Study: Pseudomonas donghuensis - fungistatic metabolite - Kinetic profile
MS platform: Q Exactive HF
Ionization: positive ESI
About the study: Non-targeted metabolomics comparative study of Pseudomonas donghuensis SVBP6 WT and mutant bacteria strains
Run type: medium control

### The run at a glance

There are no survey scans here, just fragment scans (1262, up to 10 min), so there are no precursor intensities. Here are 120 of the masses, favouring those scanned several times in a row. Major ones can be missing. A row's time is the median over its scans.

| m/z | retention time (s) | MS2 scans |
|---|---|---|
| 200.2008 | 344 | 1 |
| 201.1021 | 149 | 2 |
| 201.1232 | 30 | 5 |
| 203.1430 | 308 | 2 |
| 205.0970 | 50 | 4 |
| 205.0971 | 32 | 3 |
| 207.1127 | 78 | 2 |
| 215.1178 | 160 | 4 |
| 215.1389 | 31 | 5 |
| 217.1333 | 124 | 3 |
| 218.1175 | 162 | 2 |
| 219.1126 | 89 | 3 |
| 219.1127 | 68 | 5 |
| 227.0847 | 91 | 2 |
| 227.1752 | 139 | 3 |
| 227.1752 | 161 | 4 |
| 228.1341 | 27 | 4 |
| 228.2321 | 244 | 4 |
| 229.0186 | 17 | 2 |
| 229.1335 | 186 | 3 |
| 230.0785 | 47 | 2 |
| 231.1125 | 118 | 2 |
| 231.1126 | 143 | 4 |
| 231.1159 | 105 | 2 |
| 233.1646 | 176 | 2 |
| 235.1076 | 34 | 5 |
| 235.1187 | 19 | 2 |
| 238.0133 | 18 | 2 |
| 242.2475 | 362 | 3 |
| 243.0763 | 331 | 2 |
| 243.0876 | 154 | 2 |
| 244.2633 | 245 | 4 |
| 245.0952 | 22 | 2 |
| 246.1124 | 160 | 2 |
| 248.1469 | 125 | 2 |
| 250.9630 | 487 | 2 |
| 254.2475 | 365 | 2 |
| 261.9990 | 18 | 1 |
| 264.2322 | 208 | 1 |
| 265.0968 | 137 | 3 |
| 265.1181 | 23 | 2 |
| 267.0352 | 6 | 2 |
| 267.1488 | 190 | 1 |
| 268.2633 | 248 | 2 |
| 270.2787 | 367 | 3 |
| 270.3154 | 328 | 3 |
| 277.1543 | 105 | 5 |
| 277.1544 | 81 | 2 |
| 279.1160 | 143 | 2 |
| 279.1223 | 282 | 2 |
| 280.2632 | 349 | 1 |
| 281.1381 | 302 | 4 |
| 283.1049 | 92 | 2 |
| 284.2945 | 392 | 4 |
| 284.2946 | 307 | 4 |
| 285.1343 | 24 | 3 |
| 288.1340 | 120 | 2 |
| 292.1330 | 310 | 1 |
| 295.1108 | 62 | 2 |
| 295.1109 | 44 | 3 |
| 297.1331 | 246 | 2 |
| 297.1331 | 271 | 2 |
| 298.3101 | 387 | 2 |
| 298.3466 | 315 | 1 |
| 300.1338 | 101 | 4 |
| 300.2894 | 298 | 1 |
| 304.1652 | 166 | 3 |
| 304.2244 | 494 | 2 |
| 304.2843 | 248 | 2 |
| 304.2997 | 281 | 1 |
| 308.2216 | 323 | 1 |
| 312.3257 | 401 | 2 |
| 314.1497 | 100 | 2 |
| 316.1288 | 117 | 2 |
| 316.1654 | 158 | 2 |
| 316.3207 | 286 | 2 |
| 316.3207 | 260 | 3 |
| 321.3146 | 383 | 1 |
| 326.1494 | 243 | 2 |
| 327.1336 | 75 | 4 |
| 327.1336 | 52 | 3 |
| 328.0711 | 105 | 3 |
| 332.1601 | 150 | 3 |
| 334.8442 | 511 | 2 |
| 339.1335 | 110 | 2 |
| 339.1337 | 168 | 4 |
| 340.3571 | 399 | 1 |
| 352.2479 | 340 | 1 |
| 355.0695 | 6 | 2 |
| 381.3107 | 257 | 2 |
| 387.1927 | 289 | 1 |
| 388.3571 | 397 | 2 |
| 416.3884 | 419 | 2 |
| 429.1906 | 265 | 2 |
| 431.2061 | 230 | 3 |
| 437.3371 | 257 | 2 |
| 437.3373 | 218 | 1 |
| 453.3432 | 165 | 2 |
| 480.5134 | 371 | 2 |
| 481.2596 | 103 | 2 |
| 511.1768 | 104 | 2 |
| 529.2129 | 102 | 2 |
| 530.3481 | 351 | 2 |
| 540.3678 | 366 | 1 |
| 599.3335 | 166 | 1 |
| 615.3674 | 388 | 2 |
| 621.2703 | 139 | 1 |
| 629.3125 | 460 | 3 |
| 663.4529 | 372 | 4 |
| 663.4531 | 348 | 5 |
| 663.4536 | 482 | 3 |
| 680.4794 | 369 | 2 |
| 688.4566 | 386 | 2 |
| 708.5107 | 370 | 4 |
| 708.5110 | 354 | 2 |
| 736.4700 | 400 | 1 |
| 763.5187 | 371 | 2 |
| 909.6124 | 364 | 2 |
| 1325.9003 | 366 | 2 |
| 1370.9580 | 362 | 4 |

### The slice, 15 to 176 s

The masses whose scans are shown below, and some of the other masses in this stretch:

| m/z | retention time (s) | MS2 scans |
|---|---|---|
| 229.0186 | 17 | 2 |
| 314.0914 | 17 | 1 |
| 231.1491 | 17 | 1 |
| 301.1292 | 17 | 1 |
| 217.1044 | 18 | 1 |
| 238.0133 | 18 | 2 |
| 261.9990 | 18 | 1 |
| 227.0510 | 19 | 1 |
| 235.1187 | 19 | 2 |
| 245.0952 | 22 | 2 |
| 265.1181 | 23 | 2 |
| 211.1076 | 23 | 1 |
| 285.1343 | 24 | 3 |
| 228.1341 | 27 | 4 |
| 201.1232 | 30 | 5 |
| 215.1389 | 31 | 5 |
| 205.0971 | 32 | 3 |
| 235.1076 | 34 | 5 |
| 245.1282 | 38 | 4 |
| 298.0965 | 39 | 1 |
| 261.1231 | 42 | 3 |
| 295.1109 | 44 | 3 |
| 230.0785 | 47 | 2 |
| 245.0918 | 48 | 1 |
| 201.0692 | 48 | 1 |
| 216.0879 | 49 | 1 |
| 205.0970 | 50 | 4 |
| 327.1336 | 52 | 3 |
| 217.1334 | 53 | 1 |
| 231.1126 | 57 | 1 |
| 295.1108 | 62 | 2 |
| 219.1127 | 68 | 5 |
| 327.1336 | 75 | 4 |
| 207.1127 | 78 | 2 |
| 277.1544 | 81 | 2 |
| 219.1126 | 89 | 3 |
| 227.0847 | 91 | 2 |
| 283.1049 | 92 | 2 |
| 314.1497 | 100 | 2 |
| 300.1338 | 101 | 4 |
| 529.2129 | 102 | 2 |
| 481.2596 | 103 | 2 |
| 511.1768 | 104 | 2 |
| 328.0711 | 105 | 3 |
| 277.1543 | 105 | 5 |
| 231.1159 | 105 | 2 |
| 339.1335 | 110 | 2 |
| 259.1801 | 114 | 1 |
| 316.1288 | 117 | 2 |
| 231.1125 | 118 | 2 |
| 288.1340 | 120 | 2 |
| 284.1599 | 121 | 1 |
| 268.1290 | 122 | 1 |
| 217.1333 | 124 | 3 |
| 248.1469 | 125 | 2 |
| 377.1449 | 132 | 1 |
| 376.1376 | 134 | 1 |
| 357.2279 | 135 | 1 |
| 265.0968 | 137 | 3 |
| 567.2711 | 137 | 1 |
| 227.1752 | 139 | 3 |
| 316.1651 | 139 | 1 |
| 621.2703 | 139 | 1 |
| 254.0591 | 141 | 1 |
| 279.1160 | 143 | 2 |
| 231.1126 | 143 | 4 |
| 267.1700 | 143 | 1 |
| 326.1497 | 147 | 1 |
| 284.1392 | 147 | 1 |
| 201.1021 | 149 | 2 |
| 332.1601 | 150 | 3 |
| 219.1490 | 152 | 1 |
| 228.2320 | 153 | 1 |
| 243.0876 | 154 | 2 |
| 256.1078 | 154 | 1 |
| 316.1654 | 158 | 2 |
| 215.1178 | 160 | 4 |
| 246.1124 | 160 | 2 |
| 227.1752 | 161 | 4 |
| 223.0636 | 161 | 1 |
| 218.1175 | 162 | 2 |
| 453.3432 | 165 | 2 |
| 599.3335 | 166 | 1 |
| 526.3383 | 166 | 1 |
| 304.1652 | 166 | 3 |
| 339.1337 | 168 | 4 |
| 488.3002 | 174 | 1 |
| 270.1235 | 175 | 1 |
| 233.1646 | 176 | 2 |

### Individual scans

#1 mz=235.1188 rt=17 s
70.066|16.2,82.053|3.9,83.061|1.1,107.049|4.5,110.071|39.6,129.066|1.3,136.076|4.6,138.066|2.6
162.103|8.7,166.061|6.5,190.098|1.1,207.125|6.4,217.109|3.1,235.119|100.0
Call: C11H14N4O2, seen as [M+H]+. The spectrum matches Cyclo(his-pro), O=C1NC(Cc2cnc[nH]2)C(=O)N2CCCC12 (MSI level 2).

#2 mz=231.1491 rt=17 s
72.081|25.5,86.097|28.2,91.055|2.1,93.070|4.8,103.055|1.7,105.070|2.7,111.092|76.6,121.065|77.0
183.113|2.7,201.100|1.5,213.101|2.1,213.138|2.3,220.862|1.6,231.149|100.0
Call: Composition C14H19N2O+; not identified further.

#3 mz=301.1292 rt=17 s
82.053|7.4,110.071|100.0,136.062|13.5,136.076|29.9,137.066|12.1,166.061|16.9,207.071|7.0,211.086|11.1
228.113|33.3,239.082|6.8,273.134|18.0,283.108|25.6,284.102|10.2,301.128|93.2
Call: Likely formula C15H16N4O3 ([M+H]+, ion C15H17N4O3+).
Chance of each structure:
- YH dipeptide, NC(Cc1ccc(O)cc1)C(=O)NC(Cc1cnc[nH]1)C(=O)O as [M+H-H2O]+, p=14%
- O=C1NC(Cc2cnc[nH]2)C(=O)NC1Cc1ccc(O)cc1 as [M+H]+ (in silico), p=11%
- none of these, p=75%

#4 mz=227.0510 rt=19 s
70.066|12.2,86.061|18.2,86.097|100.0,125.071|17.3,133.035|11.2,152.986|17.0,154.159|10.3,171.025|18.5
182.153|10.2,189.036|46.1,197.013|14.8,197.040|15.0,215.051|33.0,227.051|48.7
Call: Losses from the precursor: CH2O to 197.040. Low-mass fragments fit 86.061 C4H8NO+. Formula: undetermined. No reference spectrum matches.

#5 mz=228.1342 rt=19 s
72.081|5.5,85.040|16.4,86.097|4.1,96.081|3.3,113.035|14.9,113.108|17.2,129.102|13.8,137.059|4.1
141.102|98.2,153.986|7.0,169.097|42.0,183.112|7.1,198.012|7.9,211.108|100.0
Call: Likely formula C10H17N3O3 ([M+H]+, ion C10H18N3O3+).
Chance of each structure for C10H17N3O3 [M+H]+:
- Cordycedipeptide A, CCC(C)C1NC(=O)C(CC(N)=O)NC1=O, p=39%
- CC(C)CC1NC(=O)C(CC(N)=O)NC1=O, p=20%
- none of these, p=41%

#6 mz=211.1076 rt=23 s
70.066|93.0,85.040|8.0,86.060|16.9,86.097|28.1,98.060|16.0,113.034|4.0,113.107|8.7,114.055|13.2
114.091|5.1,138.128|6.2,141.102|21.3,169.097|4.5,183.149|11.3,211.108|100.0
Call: Comes out with scan 5, and the two masses fit one molecule, C10H17N3O3, as [M+H]+ there and [M+H-NH3]+ here. The ion is then C10H15N2O3+.
Chance of each structure for C10H14N2O3 [M+H]+:
- Cyclic-Pro-hyp, O=C1C2CC(O)CN2C(=O)C2CCCN12, p=35%
- none of these, p=65%

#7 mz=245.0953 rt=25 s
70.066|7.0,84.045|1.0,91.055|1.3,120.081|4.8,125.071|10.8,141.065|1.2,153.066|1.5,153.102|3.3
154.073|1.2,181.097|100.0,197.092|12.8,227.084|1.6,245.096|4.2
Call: Likely formula C10H16N2O3S ([M+H]+, ion C10H17N2O3S+).
Chance of each structure for C10H16N2O3S [M+H]+:
- Cyclo(L-Pro-OMet), C[S+]([O-])CCC1NC(=O)C2CCCN2C1=O, p=34%
- none of these, p=66%

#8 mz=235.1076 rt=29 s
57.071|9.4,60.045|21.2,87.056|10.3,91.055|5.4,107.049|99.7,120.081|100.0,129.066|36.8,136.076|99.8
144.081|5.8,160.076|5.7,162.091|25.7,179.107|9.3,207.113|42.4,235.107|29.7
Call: Composition C12H15N2O3+; not identified further. Class: Carboxylic acids and derivatives.

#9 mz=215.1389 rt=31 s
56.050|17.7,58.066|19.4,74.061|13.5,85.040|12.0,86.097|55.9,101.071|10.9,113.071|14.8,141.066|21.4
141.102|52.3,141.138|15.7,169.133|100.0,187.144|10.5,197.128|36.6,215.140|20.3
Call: Likely formula C10H18N2O3 ([M+H]+, ion C10H19N2O3+).
Chance of each structure for C10H18N2O3 [M+H]+:
- CC(C)CC1NC(=O)C(C(C)O)NC1=O, p=20%
- 3-butan-2-yl-6-(1-hydroxyethyl)piperazine-2,5-dione, CCC(C)C1NC(=O)C(C(C)O)NC1=O (in silico), p=8%
- none of these, p=72%

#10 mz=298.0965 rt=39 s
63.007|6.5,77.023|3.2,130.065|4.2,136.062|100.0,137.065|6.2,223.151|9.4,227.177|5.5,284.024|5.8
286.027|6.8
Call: Likely formula C11H15N5O3S ([M+H]+, ion C11H16N5O3S+).
Chance of each structure for C11H15N5O3S [M+H]+:
- 5'-methylthioadenosine, CSCC1OC(n2cnc3c(N)ncnc32)C(O)C1O, p=18%
- none of these, p=82%

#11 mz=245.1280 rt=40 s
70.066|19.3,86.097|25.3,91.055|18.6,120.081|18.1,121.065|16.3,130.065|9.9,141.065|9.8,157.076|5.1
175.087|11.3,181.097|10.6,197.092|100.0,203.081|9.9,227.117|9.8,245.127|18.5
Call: Composition C14H17N2O2+; not identified further.

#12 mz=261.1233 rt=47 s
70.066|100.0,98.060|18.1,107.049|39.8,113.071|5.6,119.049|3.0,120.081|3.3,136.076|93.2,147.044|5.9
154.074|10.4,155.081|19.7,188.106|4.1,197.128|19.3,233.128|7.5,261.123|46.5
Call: [M+H]+ of cyclo(tyrosyl-prolyl) (C14H16N2O3); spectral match. N12CCCC1C(O)=NC(Cc1ccc(O)cc1)C2=O

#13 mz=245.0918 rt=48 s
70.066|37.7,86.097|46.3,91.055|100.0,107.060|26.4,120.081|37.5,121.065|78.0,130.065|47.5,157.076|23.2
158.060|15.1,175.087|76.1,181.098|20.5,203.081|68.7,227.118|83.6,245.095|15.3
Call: Composition C13H13N2O3+; not identified further. May be an in-source fragment.

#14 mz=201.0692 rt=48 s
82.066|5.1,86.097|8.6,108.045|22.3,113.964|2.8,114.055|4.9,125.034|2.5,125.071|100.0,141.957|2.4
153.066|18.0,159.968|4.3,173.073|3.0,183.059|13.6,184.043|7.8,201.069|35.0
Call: Composition C8H13N2O2S+; not identified further.

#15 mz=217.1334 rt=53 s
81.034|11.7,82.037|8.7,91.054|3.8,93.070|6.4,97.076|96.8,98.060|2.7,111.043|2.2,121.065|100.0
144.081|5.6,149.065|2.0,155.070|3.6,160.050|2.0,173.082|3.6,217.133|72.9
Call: Composition C13H17N2O+; not identified further.

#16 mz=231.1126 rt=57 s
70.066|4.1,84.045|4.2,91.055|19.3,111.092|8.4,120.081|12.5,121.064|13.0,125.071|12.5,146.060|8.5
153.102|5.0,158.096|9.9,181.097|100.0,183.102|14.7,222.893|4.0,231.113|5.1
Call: Composition C13H15N2O2+; not identified further.

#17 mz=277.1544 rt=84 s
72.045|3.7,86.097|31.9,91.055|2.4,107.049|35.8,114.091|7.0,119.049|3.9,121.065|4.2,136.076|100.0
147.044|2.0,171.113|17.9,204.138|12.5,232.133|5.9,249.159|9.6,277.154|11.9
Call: Cyclo(Tyr-Leu), C15H20N2O3, [M+H]+, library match (level 2). SMILES c1cc(O)ccc1CC1NC(=O)C(CC(C)C)NC1=O Regioisomers cannot be ruled out by MS2.

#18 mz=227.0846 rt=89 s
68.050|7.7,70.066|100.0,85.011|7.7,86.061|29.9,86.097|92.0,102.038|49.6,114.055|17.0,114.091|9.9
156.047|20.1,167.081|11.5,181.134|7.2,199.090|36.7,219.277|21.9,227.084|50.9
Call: Losses from the precursor: CO to 199.090. Likely formula C10H14N2O2S ([M+H]+, ion C10H15N2O2S+).
Chance of each structure for C10H14N2O2S [M+H]+:
- 5-sulfanyl-1,7-diazatricyclo[7.3.0.03,7]dodecane-2,8-dione, O=C1C2CC(S)CN2C(=O)C2CCCN12, p=11%
- O=C1C2CSCCN2C(=O)C2CCCN12 (in silico), p=8%
- CC1SCC2C(=O)N3CCCC3C(=O)N12 (in silico), p=4%
- none of these, p=77%

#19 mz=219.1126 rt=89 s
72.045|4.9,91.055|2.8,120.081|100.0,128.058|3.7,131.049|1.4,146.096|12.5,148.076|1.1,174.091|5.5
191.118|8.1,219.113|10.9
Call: Composition C12H15N2O2+; not identified further.
Chance of each structure for C12H14N2O2 [M+H]+:
- Cyclo(L-Phe-Ala), CC1NC(=O)C(Cc2ccccc2)NC1=O, p=46%
- none of these, p=54%

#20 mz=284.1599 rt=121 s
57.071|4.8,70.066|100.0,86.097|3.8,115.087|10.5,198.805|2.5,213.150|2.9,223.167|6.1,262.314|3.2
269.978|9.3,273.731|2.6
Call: Low-mass fragments fit 115.087 C5H11N2O+, 70.066 C4H8N+. Possible markers: 70.066 (proline immonium). Tentative formulas, best first: C13H22N3O4+, score 0.15. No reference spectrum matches.

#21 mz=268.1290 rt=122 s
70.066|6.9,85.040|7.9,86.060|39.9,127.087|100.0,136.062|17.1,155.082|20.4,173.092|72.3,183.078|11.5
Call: Ion formula probably C12H18N3O4+.
Chance of each structure for C12H17N3O4 [M+H]+:
- CCCC1NC(=O)N(CC(=O)N2CCCC2=O)C1=O (in silico), p=16%
- none of these, p=84%

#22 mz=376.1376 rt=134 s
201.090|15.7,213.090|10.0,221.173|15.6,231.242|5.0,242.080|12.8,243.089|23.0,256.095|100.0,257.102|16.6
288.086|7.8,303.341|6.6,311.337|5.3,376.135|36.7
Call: Ion formula probably C18H17F3N5O+.

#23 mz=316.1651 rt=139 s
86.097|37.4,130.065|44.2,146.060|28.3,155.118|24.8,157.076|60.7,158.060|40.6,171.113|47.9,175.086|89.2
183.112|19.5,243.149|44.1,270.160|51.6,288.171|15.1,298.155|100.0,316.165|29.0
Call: [M+H]+ of C17H21N3O3; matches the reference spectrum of CC(C)CC1NC(=O)C2CC3(O)c4ccccc4NC3N2C1=O. A positional isomer or stereoisomer could give the same spectrum.

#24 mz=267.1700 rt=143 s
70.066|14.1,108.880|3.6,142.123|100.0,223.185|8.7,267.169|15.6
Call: Likely formula C14H22N2O3 ([M+H]+, ion C14H23N2O3+). Class: Carboxylic acids and derivatives.

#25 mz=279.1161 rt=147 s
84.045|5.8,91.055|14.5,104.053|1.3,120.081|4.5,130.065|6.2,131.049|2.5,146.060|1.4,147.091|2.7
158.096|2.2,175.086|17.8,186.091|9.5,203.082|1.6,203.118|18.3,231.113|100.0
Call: Likely formula C14H18N2O2S ([M+H]+, ion C14H19N2O2S+).
Chance of each structure for C14H18N2O2S [M+H]+:
- 3-benzyl-6-(2-methylsulfanylethyl)piperazine-2,5-dione, CSCCC1NC(=O)C(Cc2ccccc2)NC1=O (in silico), p=21%
- none of these, p=79%

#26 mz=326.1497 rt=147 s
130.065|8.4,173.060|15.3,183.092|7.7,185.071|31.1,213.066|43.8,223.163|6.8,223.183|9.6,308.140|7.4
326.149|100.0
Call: Likely formula C18H19N3O3 ([M+H]+, ion C18H20N3O3+).

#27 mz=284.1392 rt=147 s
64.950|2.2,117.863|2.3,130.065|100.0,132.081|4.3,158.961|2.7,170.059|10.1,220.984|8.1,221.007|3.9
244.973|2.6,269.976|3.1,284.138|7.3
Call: Low-mass fragments fit 130.065 C9H8N+. Possible markers: 130.065 (indole methylene). Tentative formulas, best first: C16H18N3O2+, score 0.48. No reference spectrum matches.

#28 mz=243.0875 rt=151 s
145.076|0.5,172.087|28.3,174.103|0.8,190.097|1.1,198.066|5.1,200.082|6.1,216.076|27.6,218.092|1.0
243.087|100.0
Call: lumichrome, C12H10N4O2, [M+H]+, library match (level 2). SMILES Cc1cc2nc3nc(O)nc(O)c3nc2cc1C

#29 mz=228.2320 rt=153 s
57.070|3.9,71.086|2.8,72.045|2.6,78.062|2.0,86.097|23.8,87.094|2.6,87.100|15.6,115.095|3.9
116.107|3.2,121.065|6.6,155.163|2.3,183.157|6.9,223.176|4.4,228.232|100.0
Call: Ion formula probably C14H30NO+. The call may need more than this one scan.

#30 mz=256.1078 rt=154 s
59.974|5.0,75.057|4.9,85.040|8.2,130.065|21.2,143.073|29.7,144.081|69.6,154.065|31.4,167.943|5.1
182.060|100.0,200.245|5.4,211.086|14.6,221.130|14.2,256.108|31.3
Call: Losses from the precursor: CH3NO to 211.086. Likely formula C14H13N3O2 ([M+H]+, ion C14H14N3O2+).
Chance of each structure for C14H13N3O2 [M+H]+:
- O=C1NCC(=O)N2Cc3[nH]c4ccccc4c3CC12, p=44%
- none of these, p=56%

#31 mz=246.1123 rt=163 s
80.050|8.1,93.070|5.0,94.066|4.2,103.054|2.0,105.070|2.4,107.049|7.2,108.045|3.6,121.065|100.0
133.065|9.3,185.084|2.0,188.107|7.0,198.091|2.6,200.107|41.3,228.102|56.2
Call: Composition C14H16NO3+; not identified further.

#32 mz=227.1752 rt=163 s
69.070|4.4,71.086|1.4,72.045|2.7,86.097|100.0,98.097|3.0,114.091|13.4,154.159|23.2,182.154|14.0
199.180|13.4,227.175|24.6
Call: Composition C12H23N2O2+; not identified further.

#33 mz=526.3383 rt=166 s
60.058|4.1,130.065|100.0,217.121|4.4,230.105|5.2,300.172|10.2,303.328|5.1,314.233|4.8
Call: Low-mass fragments fit 130.065 C9H8N+. Possible markers: 130.065 (indole methylene). Formula: undetermined. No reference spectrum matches.

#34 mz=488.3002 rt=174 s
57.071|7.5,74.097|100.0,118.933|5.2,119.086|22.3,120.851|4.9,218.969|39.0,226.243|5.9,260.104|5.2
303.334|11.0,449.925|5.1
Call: Low-mass fragments fit 119.086 C9H11+, 74.097 C4H12N+. Formula: undetermined. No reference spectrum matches.

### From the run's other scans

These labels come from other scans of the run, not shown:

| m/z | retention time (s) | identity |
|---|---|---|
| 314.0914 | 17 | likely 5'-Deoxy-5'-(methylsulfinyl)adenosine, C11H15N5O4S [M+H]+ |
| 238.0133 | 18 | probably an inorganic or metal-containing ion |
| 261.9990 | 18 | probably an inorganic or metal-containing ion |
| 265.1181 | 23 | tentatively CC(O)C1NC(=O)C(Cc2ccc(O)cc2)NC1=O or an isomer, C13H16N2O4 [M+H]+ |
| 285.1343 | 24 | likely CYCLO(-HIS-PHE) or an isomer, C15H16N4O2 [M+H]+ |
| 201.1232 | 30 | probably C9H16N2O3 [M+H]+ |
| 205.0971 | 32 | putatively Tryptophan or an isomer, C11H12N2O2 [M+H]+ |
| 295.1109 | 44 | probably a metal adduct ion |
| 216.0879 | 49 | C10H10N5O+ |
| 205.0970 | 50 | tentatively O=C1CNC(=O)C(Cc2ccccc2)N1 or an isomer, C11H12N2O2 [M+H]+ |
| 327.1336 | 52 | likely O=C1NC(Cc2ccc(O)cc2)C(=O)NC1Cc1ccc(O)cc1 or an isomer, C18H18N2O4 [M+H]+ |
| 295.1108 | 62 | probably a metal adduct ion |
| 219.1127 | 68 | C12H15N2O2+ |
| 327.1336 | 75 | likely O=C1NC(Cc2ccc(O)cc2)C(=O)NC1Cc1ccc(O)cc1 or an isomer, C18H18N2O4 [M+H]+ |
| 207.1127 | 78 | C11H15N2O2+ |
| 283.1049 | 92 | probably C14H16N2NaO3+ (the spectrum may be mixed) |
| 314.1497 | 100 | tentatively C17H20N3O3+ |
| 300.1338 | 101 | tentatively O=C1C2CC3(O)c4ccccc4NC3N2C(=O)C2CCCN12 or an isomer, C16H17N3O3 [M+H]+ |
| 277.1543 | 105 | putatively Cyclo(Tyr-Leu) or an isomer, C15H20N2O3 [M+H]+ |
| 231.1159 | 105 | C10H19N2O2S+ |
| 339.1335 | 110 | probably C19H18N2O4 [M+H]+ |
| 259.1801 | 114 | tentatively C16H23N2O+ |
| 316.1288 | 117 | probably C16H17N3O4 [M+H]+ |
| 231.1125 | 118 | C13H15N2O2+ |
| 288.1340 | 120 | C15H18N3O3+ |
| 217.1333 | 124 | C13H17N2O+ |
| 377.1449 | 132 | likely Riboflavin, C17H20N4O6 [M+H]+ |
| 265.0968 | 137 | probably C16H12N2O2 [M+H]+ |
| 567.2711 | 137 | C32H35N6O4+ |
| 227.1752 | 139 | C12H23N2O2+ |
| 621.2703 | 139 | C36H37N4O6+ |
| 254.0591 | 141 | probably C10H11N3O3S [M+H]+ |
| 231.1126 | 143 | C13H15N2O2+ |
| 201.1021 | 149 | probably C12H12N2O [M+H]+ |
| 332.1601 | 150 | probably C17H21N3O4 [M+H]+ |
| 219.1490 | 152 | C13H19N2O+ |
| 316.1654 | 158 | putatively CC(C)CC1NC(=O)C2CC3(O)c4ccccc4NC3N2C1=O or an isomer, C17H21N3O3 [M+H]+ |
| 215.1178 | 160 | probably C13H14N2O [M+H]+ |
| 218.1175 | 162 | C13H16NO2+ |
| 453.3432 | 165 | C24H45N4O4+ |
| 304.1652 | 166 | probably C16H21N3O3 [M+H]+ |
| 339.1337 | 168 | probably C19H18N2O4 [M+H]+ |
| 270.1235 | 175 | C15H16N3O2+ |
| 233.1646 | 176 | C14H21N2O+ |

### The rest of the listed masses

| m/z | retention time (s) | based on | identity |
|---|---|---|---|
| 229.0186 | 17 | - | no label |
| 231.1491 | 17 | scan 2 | C14H19N2O+ |
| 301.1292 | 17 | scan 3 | probably C15H16N4O3 [M+H]+ |
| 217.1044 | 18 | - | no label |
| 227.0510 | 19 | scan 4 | no label |
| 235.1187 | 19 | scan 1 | putatively Cyclo(his-pro), C11H14N4O2 [M+H]+ |
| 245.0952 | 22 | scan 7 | probably C10H16N2O3S [M+H]+ |
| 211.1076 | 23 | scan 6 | probably C10H14N2O3 [M+H]+ |
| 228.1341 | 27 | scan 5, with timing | probably [M+NH4]+ of the molecule that gives 211.1076 (C10H14N2O3) |
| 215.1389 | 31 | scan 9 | probably C10H18N2O3 [M+H]+ |
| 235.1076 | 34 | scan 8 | C12H15N2O3+ |
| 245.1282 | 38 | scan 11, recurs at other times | C14H17N2O2+ (perhaps background, or a peak's tail) |
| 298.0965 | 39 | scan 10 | probably C11H15N5O3S [M+H]+ |
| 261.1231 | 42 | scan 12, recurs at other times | putatively cyclo(tyrosyl-prolyl), C14H16N2O3 [M+H]+ (perhaps background, or a peak's tail) |
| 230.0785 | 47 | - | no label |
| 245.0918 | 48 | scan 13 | C13H13N2O3+ |
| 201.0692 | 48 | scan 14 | C8H13N2O2S+ |
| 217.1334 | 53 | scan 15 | C13H17N2O+ |
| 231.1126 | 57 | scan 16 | C13H15N2O2+ |
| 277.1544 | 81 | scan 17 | putatively Cyclo(Tyr-Leu) or an isomer, C15H20N2O3 [M+H]+ |
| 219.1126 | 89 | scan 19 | C12H15N2O2+ |
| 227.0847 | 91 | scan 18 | probably C10H14N2O2S [M+H]+ |
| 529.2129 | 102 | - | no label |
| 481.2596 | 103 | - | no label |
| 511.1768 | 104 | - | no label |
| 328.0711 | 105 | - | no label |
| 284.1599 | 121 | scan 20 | no label |
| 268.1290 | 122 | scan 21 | tentatively C12H18N3O4+ |
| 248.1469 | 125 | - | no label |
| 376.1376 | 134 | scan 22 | tentatively C18H17F3N5O+ |
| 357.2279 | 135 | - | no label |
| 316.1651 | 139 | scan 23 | putatively CC(C)CC1NC(=O)C2CC3(O)c4ccccc4NC3N2C1=O or an isomer, C17H21N3O3 [M+H]+ |
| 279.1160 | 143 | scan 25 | probably C14H18N2O2S [M+H]+ |
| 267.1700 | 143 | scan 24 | probably C14H22N2O3 [M+H]+ |
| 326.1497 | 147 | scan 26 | probably C18H19N3O3 [M+H]+ |
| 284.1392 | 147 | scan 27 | no label |
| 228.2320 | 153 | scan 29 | tentatively C14H30NO+ |
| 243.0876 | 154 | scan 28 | putatively lumichrome, C12H10N4O2 [M+H]+ |
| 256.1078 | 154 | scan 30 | probably C14H13N3O2 [M+H]+ |
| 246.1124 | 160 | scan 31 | C14H16NO3+ |
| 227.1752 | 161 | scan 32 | C12H23N2O2+ |
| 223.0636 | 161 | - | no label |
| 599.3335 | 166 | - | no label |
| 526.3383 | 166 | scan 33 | no label |
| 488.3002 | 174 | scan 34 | no label |

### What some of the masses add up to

- At 23 s, 2 masses probably come from one molecule, C10H14N2O3: 211.1076 [M+H]+ and 228.1341 [M+NH4]+.